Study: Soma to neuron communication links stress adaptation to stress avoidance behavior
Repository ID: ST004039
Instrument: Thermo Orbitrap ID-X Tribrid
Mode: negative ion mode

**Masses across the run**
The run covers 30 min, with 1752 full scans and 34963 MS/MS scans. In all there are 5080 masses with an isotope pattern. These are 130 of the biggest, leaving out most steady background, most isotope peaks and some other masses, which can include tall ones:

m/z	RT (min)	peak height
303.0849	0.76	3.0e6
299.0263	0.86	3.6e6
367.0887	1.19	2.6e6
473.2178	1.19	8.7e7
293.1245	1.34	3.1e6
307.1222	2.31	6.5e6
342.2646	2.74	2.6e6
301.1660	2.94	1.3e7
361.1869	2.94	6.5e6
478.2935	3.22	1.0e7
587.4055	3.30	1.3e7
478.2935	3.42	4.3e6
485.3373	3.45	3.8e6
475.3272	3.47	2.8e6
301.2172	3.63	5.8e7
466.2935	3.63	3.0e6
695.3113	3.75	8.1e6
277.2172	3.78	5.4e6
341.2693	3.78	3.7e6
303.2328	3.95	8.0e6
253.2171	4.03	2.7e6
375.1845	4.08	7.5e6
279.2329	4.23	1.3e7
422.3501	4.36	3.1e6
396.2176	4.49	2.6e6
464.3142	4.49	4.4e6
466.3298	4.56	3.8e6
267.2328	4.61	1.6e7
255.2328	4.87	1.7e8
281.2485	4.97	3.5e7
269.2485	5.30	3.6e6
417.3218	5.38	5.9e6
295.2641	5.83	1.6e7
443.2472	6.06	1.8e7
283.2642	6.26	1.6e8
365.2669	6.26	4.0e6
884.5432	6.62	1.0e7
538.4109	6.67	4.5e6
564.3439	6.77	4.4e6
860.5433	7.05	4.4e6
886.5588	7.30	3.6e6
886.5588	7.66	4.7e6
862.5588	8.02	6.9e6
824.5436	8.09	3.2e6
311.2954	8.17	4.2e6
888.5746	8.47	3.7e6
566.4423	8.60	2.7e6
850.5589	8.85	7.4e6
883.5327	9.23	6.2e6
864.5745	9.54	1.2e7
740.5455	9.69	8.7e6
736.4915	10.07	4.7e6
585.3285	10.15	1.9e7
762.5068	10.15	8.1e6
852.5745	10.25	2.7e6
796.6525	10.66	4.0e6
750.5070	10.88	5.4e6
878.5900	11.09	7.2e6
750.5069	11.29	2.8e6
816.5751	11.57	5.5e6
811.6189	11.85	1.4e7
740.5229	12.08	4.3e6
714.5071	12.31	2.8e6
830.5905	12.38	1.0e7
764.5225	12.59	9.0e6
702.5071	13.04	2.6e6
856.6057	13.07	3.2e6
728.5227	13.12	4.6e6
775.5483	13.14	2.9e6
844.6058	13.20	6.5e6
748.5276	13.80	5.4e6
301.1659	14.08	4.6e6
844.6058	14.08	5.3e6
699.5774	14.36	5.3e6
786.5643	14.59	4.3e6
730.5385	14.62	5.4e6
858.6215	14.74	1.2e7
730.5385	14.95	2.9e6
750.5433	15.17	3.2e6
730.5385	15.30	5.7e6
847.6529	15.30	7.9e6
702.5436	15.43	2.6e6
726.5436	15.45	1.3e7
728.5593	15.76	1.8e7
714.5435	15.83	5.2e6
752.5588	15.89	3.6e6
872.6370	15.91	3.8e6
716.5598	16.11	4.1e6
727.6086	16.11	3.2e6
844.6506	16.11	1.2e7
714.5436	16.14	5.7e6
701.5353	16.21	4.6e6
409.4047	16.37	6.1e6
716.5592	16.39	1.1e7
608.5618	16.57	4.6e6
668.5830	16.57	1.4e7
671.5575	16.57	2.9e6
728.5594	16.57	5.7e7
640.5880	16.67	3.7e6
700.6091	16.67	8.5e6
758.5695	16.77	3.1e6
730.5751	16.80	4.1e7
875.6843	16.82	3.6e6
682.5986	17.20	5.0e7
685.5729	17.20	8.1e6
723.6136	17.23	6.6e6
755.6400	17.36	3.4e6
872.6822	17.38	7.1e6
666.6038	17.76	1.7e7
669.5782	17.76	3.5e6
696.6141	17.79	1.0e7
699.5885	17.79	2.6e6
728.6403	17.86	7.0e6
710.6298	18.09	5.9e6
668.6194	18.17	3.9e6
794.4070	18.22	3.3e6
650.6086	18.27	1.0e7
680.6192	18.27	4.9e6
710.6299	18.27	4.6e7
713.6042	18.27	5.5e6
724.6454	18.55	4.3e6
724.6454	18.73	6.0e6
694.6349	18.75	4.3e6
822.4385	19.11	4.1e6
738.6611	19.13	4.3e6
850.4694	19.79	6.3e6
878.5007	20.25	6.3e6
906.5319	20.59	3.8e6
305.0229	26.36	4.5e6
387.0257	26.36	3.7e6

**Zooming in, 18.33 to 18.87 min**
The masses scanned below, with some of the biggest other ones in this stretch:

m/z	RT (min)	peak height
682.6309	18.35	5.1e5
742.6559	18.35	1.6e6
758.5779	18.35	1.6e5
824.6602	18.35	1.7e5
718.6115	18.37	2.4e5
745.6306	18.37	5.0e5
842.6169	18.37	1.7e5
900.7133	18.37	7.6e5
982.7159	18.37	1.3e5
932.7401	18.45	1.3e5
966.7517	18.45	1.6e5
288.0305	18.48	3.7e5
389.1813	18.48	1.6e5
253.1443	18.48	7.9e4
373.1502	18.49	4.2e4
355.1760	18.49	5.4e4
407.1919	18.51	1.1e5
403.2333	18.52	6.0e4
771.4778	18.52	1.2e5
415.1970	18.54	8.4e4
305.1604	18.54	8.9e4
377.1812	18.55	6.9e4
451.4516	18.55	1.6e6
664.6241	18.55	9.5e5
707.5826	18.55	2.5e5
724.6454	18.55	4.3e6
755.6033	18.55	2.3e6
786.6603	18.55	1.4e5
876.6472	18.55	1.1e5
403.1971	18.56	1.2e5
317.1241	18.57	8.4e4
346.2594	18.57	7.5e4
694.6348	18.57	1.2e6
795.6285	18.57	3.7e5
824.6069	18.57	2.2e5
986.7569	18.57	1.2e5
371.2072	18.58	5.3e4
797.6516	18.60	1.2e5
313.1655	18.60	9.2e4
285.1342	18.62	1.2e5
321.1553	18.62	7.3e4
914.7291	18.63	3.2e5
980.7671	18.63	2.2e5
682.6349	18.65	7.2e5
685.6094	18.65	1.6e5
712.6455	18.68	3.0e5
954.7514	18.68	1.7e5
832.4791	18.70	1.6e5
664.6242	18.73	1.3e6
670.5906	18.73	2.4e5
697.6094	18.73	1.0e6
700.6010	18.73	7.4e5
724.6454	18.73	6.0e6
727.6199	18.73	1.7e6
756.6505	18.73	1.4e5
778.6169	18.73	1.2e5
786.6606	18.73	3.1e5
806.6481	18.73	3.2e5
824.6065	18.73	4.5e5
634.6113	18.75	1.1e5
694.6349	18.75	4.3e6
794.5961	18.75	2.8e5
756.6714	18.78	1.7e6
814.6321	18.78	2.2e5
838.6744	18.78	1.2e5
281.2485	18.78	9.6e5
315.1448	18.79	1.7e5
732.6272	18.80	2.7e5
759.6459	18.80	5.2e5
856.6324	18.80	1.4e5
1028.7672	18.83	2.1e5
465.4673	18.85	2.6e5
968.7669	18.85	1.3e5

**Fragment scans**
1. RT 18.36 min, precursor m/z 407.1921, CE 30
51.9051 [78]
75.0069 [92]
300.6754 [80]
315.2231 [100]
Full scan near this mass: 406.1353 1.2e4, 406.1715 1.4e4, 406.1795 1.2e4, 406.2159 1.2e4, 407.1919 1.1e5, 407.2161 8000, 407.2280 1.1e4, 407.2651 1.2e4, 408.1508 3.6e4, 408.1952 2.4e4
Best ion formula, uncertain: C18H31O10-. This scan alone may not settle the call. Some main peaks are unassigned, so the spectrum may be mixed.

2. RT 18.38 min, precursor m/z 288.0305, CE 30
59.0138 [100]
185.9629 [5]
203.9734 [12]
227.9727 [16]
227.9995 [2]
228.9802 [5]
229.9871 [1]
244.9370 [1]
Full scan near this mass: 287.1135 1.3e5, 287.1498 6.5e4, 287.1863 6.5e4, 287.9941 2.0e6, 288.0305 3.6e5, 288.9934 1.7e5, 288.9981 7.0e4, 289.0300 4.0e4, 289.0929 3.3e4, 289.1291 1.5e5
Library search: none. Tentative formulas, best first: C11H12Cl2N3O2- 0.57. The first would be C11H13Cl2N3O2 as [M-H]-. Assuming C11H12Cl2N3O2-: fragments: 227.9727 C8H4Cl2N3O-, 203.9734 C6H4Cl2N3O-, 185.9629 C6H2Cl2N3-, 59.0138 C2H3O2-. The spectrum may be mixed.

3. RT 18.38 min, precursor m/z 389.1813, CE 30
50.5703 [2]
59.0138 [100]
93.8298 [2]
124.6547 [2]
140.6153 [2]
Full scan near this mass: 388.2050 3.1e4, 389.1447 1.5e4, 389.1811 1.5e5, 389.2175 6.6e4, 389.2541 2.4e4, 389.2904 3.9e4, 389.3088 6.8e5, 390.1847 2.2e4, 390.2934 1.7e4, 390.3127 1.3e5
Composition C18H29O9-; not identified further. This scan alone may not settle the call. Confidence 0.96. The spectrum may be mixed.
Peak formulas, by exact mass:
- 59.0138 = C2H3O2-

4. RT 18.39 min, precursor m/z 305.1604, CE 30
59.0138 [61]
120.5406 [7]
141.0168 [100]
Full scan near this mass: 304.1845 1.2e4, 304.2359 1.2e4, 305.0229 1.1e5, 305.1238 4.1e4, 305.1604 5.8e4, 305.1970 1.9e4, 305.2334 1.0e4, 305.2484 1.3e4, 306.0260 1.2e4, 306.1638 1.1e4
Best ion formula, uncertain: C14H25O7-. This scan alone may not settle the call. Some main peaks are unassigned, so the spectrum may be mixed. The spectrum may be mixed.

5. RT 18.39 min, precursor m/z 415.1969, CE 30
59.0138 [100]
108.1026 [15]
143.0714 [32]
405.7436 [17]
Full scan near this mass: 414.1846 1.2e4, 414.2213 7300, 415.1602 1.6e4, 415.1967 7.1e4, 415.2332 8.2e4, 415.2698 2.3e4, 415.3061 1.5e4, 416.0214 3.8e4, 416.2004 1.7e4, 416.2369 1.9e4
Best ion formula, uncertain: C20H31O9-. Confidence 0.64. The spectrum may be mixed.
Peak formulas, by exact mass:
- 143.0714 = C7H11O3-
- 59.0138 = C2H3O2-

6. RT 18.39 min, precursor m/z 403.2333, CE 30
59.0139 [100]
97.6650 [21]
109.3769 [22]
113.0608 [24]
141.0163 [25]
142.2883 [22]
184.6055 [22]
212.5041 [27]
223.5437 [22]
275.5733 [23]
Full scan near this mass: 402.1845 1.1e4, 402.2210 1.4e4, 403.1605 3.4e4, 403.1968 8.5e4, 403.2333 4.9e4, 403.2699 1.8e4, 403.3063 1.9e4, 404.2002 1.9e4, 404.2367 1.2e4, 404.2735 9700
Composition C20H35O8-; not identified further. Some main peaks are unassigned, so the spectrum may be mixed. The spectrum may be mixed.

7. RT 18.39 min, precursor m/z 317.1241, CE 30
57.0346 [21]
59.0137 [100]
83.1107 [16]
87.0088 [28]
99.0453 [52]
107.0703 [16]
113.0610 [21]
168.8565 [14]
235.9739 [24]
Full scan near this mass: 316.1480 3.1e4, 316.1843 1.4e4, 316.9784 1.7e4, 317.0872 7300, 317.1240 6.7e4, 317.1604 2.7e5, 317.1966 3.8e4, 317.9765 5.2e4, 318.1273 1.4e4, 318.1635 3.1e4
Composition C14H21O8-; not identified further. This scan alone may not settle the call. Confidence 0.93. The spectrum may be mixed.
Peak formulas, by exact mass:
- 113.0610 = C6H9O2-
- 99.0453 = C5H7O2-
- 87.0088 = C3H3O3-
- 59.0137 = C2H3O2-
- 57.0346 = C3H5O-

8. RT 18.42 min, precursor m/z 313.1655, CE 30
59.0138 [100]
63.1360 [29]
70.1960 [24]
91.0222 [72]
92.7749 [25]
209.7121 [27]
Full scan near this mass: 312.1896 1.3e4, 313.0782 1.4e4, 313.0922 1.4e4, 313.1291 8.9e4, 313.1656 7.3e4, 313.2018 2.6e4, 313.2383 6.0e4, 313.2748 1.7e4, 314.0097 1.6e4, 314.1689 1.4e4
Best ion formula, uncertain: C16H25O6-. This scan alone may not settle the call. Some main peaks are unassigned, so the spectrum may be mixed. The spectrum may be mixed.

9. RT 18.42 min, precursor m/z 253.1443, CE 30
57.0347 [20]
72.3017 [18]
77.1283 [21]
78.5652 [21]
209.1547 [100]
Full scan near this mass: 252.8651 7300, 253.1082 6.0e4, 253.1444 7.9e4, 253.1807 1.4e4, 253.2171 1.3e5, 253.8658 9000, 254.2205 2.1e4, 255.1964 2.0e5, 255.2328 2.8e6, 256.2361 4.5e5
[M-H]- of C14H22O4; a weak lead is C=C1C(=O)OC(CCCCCCCC)C1C(=O)O or something close to it. Confidence 0.63. The spectrum may be mixed.
Peak formulas, by exact mass:
- 209.1547 = C13H21O2-
- 57.0347 = C3H5O-
Structure candidates for C14H22O4 [M-H]-, most likely first:
- C=C1C(=O)OC(CCCCCCCC)C1C(=O)O, p=29%
- 2,11-dimethylidenedodecanedioic acid, C=C(CCCCCCCCC(=C)C(=O)O)C(=O)O, p=4%
- none of these, p=67%

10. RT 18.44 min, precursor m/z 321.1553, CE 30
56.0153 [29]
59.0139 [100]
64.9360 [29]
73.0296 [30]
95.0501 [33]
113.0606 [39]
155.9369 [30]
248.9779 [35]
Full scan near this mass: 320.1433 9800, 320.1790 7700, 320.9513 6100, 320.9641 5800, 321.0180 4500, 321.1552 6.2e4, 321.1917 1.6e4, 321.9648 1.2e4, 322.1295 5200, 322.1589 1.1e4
Best ion formula, uncertain: C14H25O8-. This scan alone may not settle the call. Confidence 0.88.
Peak formulas, by exact mass:
- 113.0606 = C6H9O2-
- 95.0501 = C6H7O-
- 73.0296 = C3H5O2-
- 59.0139 = C2H3O2-

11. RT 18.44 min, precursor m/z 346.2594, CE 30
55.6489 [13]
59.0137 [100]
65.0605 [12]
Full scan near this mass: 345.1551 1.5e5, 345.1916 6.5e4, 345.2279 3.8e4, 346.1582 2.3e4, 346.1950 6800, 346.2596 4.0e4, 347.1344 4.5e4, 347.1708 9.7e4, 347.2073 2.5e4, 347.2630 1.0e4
Composition C18H36NO5-; not identified further. This scan alone may not settle the call. Confidence 0.95.
Peak formulas, by exact mass:
- 59.0137 = C2H3O2-

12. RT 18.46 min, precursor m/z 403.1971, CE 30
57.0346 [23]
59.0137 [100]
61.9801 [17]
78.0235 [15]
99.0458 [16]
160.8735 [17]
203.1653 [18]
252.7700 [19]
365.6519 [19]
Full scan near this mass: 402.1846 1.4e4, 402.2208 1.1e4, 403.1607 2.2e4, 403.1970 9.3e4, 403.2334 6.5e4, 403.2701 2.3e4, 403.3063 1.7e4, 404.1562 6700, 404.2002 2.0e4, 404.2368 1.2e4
Composition C19H31O9-; not identified further. This scan alone may not settle the call. Confidence 0.96. The spectrum may be mixed.
Peak formulas, by exact mass:
- 203.1653 = C11H23O3-
- 99.0458 = C5H7O2-
- 59.0137 = C2H3O2-
- 57.0346 = C3H5O-

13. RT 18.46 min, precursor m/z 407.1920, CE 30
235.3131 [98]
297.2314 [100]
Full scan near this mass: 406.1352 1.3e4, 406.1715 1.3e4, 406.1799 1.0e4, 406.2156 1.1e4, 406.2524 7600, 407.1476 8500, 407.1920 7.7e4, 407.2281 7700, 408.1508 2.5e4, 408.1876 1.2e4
Best ion formula, uncertain: C18H31O10-. This scan alone may not settle the call. Some main peaks are unassigned, so the spectrum may be mixed.

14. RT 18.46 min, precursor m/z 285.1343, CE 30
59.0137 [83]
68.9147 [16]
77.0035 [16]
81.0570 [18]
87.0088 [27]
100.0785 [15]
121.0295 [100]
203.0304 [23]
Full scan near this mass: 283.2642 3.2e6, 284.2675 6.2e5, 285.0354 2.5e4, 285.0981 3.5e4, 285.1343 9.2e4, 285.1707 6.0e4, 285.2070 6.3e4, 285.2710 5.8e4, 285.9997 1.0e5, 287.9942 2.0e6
Best ion formula, uncertain: C14H21O6-. Confidence 0.55. The spectrum may be mixed.
Peak formulas, by exact mass:
- 121.0295 = C7H5O2-
- 87.0088 = C3H3O3-
- 59.0137 = C2H3O2-

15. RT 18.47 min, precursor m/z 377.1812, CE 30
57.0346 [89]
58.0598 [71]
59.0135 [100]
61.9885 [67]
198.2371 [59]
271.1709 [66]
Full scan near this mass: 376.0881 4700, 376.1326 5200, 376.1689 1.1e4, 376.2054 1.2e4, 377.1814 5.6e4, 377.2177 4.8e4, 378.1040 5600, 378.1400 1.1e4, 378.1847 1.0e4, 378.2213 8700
Best ion formula, uncertain: C17H29O9-. Some main peaks are unassigned, so the spectrum may be mixed.

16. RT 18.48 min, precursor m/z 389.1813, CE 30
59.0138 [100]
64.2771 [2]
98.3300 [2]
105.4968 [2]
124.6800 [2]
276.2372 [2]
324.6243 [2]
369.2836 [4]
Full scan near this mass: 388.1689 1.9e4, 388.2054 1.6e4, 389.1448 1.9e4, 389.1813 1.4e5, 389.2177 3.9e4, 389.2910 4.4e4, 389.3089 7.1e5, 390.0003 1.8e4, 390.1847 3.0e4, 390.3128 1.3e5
Composition C18H29O9-; not identified further. Confidence 0.90. The spectrum may be mixed.
Peak formulas, by exact mass:
- 59.0138 = C2H3O2-

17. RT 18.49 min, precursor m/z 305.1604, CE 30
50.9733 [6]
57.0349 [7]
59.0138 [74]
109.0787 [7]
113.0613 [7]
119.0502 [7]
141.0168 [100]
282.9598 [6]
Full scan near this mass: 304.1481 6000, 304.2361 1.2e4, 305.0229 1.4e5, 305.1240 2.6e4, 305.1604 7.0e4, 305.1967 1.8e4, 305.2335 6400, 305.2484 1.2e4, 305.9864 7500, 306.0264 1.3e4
Best ion formula, uncertain: C14H25O7-. This scan alone may not settle the call. Some main peaks are unassigned, so the spectrum may be mixed. The spectrum may be mixed.

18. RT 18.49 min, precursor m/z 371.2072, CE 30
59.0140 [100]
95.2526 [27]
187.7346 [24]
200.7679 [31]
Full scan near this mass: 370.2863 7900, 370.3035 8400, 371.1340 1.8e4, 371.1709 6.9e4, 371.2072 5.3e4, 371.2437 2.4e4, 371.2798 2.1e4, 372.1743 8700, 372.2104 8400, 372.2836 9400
Composition C19H31O7-; not identified further. This scan alone may not settle the call. Confidence 0.94. The spectrum may be mixed.
Peak formulas, by exact mass:
- 59.0140 = C2H3O2-

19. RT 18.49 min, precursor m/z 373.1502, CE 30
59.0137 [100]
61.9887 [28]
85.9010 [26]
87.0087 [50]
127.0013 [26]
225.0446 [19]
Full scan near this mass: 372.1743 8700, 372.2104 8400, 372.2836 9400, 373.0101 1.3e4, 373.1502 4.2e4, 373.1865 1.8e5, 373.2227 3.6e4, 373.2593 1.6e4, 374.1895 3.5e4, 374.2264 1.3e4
Best ion formula, uncertain: C17H25O9-. This scan alone may not settle the call. Confidence 0.89. The spectrum may be mixed.
Peak formulas, by exact mass:
- 87.0087 = C3H3O3-
- 59.0137 = C2H3O2-

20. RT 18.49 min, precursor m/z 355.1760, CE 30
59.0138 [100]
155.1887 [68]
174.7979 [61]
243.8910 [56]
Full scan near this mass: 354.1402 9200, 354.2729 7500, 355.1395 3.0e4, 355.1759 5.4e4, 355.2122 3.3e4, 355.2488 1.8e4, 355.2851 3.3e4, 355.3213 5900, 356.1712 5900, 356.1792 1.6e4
Best ion formula, uncertain: C18H27O7-. This ion alone may not settle the call. The spectrum may be mixed.

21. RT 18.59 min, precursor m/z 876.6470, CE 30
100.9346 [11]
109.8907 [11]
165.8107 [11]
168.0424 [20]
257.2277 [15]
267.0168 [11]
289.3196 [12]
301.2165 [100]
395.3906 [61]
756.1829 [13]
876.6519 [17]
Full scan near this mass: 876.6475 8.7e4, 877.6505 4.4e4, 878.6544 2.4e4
C51H91NO8P-; most likely C51H92NO8P as [M-H]-. No structure assigned. Confidence 0.95.
Peak formulas, by exact mass:
- 876.6519 = precursor
- 301.2165 = C20H29O2-
- 257.2277 = C19H29-
- 168.0424 = C4H11NO4P-

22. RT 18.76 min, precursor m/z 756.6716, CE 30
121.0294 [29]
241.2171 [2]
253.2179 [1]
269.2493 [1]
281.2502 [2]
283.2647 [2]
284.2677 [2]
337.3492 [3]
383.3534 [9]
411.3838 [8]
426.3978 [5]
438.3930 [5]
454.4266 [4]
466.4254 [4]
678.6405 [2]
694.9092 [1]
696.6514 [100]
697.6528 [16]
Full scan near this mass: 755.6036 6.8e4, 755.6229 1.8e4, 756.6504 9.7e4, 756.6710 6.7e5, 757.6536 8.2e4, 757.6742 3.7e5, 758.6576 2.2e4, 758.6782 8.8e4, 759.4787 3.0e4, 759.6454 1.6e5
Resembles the [M+CH3COO]- spectrum of Cer 42:0;O4 (m/z 742.6566); the precursor differs by +CH2. Formula C43H87NO5, [M+CH3COO]-. The scaffold is a hypothesis.
Peak formulas, by exact mass:
- 696.6514 = C43H86NO5-
- 678.6405 = C43H84NO4-
- 383.3534 = C24H47O3-
- 269.2493 = C17H33O2-

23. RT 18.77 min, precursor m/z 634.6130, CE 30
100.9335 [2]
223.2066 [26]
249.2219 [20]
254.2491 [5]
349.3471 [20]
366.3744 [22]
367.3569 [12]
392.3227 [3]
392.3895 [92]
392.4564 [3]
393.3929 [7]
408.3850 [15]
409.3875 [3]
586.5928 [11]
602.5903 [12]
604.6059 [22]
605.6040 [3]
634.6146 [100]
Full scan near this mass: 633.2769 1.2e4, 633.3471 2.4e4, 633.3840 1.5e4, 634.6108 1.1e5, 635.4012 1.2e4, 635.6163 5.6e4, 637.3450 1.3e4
C41H80NO3-; most likely C41H81NO3 as [M-H]-. No structure assigned. Confidence 0.99.
Peak formulas, by exact mass:
- 634.6146 = precursor
- 586.5928 = C40H76NO-
- 408.3850 = C26H50NO2-
- 392.3895 = C26H50NO-
- 366.3744 = C24H48NO-
- 349.3471 = C24H45O-
- 254.2491 = C16H32NO-
- 249.2219 = C17H29O-
- 223.2066 = C15H27O-

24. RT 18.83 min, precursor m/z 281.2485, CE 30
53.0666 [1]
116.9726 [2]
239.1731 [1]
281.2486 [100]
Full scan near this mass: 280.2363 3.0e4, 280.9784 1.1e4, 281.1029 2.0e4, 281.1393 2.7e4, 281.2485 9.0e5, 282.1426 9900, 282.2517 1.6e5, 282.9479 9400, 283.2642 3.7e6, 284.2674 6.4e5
Composition C18H33O2-; not identified further. May be an in-source fragment.

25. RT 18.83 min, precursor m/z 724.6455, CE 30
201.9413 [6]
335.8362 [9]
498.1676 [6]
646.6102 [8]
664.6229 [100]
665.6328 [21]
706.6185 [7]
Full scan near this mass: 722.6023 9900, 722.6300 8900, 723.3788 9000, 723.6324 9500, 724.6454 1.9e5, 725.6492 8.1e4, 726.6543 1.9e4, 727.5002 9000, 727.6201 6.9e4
A weak lead: Cer 42:1;O3, C42H83NO4, [M+CH3COO]-. Confidence 0.68.
Peak formulas, by exact mass:
- 664.6229 = C42H82NO4-

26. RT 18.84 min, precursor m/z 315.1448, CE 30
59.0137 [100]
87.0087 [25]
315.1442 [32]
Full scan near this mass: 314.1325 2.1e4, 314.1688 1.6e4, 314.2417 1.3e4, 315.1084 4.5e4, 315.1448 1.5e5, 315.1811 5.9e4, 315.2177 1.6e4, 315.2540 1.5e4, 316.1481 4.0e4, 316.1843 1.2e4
Best ion formula, uncertain: C15H23O7-. Confidence 0.68.
Peak formulas, by exact mass:
- 315.1442 = precursor
- 87.0087 = C3H3O3-
- 59.0137 = C2H3O2-

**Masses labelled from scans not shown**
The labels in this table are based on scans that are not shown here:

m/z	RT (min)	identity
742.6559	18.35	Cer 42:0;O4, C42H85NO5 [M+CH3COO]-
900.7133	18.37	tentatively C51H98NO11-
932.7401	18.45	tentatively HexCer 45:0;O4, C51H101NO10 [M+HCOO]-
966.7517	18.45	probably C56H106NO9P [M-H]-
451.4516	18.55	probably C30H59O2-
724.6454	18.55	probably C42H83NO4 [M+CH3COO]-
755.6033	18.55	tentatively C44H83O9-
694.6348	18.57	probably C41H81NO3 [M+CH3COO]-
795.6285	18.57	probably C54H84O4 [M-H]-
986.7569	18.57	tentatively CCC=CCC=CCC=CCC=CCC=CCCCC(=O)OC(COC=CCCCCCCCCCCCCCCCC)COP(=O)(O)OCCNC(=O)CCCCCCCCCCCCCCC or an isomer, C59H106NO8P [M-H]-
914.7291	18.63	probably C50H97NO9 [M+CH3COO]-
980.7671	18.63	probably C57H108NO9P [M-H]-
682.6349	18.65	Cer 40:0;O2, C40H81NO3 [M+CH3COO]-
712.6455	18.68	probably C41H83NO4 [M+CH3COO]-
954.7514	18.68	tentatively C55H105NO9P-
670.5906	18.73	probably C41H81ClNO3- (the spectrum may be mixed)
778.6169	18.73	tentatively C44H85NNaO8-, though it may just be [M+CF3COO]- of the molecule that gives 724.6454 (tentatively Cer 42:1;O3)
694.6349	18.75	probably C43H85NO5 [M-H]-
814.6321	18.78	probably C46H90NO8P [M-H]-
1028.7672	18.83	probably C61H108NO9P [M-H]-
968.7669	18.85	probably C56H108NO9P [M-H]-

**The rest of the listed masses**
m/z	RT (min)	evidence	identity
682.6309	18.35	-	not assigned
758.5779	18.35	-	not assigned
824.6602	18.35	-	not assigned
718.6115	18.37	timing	probably [M+Cl]- of the molecule that gives 742.6559 (Cer 42:0;O4)
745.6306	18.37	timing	probably [M+NO3]- of the molecule that gives 742.6559 (Cer 42:0;O4)
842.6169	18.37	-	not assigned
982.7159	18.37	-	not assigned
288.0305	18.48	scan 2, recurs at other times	not assigned (perhaps background, or a peak's tail)
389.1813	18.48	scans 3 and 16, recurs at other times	probably C18H29O9- (the spectrum may be mixed) (perhaps background, or a peak's tail)
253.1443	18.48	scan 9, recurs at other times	tentatively C=C1C(=O)OC(CCCCCCCC)C1C(=O)O or an isomer, C14H22O4 [M-H]- (the spectrum may be mixed) (perhaps background, or a peak's tail)
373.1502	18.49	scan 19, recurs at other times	tentatively C17H25O9- (the spectrum may be mixed) (perhaps background, or a peak's tail)
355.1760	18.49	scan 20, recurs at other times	tentatively C18H27O7- (the spectrum may be mixed) (perhaps background, or a peak's tail)
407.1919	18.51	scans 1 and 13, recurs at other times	tentatively C18H31O10- (the spectrum may be mixed) (perhaps background, or a peak's tail)
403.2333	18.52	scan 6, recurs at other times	probably C20H35O8- (the spectrum may be mixed) (perhaps background, or a peak's tail)
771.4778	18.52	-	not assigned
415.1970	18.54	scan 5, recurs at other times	tentatively C20H31O9- (the spectrum may be mixed) (perhaps background, or a peak's tail)
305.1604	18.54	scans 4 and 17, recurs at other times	tentatively C14H25O7- (the spectrum may be mixed) (perhaps background, or a peak's tail)
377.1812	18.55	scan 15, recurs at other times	tentatively C17H29O9- (the spectrum may be mixed) (perhaps background, or a peak's tail)
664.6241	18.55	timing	probably [M-H]- of the molecule that gives 724.6454 (C42H83NO4)
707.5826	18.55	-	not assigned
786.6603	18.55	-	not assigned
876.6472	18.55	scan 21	probably C51H92NO8P [M-H]-
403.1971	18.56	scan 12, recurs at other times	probably C19H31O9- (the spectrum may be mixed) (perhaps background, or a peak's tail)
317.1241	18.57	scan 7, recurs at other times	probably C14H21O8- (the spectrum may be mixed) (perhaps background, or a peak's tail)
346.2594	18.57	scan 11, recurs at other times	probably C18H36NO5- (perhaps background, or a peak's tail)
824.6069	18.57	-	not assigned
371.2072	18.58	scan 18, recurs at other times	probably C19H31O7- (the spectrum may be mixed) (perhaps background, or a peak's tail)
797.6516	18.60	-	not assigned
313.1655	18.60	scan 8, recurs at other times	tentatively C16H25O6- (the spectrum may be mixed) (perhaps background, or a peak's tail)
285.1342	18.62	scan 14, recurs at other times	tentatively C14H21O6- (the spectrum may be mixed) (perhaps background, or a peak's tail)
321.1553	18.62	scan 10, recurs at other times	tentatively C14H25O8- (perhaps background, or a peak's tail)
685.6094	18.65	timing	probably [M+NO3]- of the molecule that gives 682.6349 (Cer 40:0;O2)
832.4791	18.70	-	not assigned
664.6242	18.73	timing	probably [M-H]- of the molecule that gives 724.6454 (tentatively Cer 42:1;O3)
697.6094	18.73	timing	probably [M+NO3]- of the molecule that gives 634.6113 (C41H81NO3)
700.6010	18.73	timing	probably [M+Cl]- of the molecule that gives 724.6454 (tentatively Cer 42:1;O3)
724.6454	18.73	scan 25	tentatively Cer 42:1;O3, C42H83NO4 [M+CH3COO]-
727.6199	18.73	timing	probably [M+NO3]- of the molecule that gives 724.6454 (tentatively Cer 42:1;O3)
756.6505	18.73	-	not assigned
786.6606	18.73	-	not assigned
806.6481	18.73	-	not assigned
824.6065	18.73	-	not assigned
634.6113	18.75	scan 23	probably C41H81NO3 [M-H]-
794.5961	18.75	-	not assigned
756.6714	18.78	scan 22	probably C43H87NO5 [M+CH3COO]-
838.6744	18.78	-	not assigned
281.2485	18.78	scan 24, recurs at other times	probably C18H33O2- (perhaps background, or a peak's tail)
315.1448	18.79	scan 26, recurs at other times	tentatively C15H23O7- (perhaps background, or a peak's tail)
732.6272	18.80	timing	probably [M+Cl]- of the molecule that gives 756.6714 (C43H87NO5)
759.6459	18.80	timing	probably [M+NO3]- of the molecule that gives 756.6714 (C43H87NO5)
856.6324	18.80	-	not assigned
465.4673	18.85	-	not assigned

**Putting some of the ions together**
- At 18.35 min, 3 masses probably come from one molecule, Cer 42:0;O4 (C42H85NO5): 742.6559 [M+CH3COO]-, 718.6115 [M+Cl]- and 745.6306 [M+NO3]-.
- At 18.55 min, 2 masses probably come from one molecule, C42H83NO4: 724.6454 [M+CH3COO]- and 664.6241 [M-H]-.
- At 18.65 min, 2 masses probably come from one molecule, Cer 40:0;O2 (C40H81NO3): 682.6349 [M+CH3COO]- and 685.6094 [M+NO3]-.
- At 18.73 min, 4 masses probably come from one molecule, tentatively Cer 42:1;O3 (C42H83NO4): 724.6454 [M+CH3COO]-, 664.6242 [M-H]-, 700.6010 [M+Cl]- and 727.6199 [M+NO3]-.
- At 18.75 min, 2 masses probably come from one molecule, C41H81NO3: 634.6113 [M-H]- and 697.6094 [M+NO3]-.
- At 18.78 min, 3 masses probably come from one molecule, C43H87NO5: 756.6714 [M+CH3COO]-, 732.6272 [M+Cl]- and 759.6459 [M+NO3]-.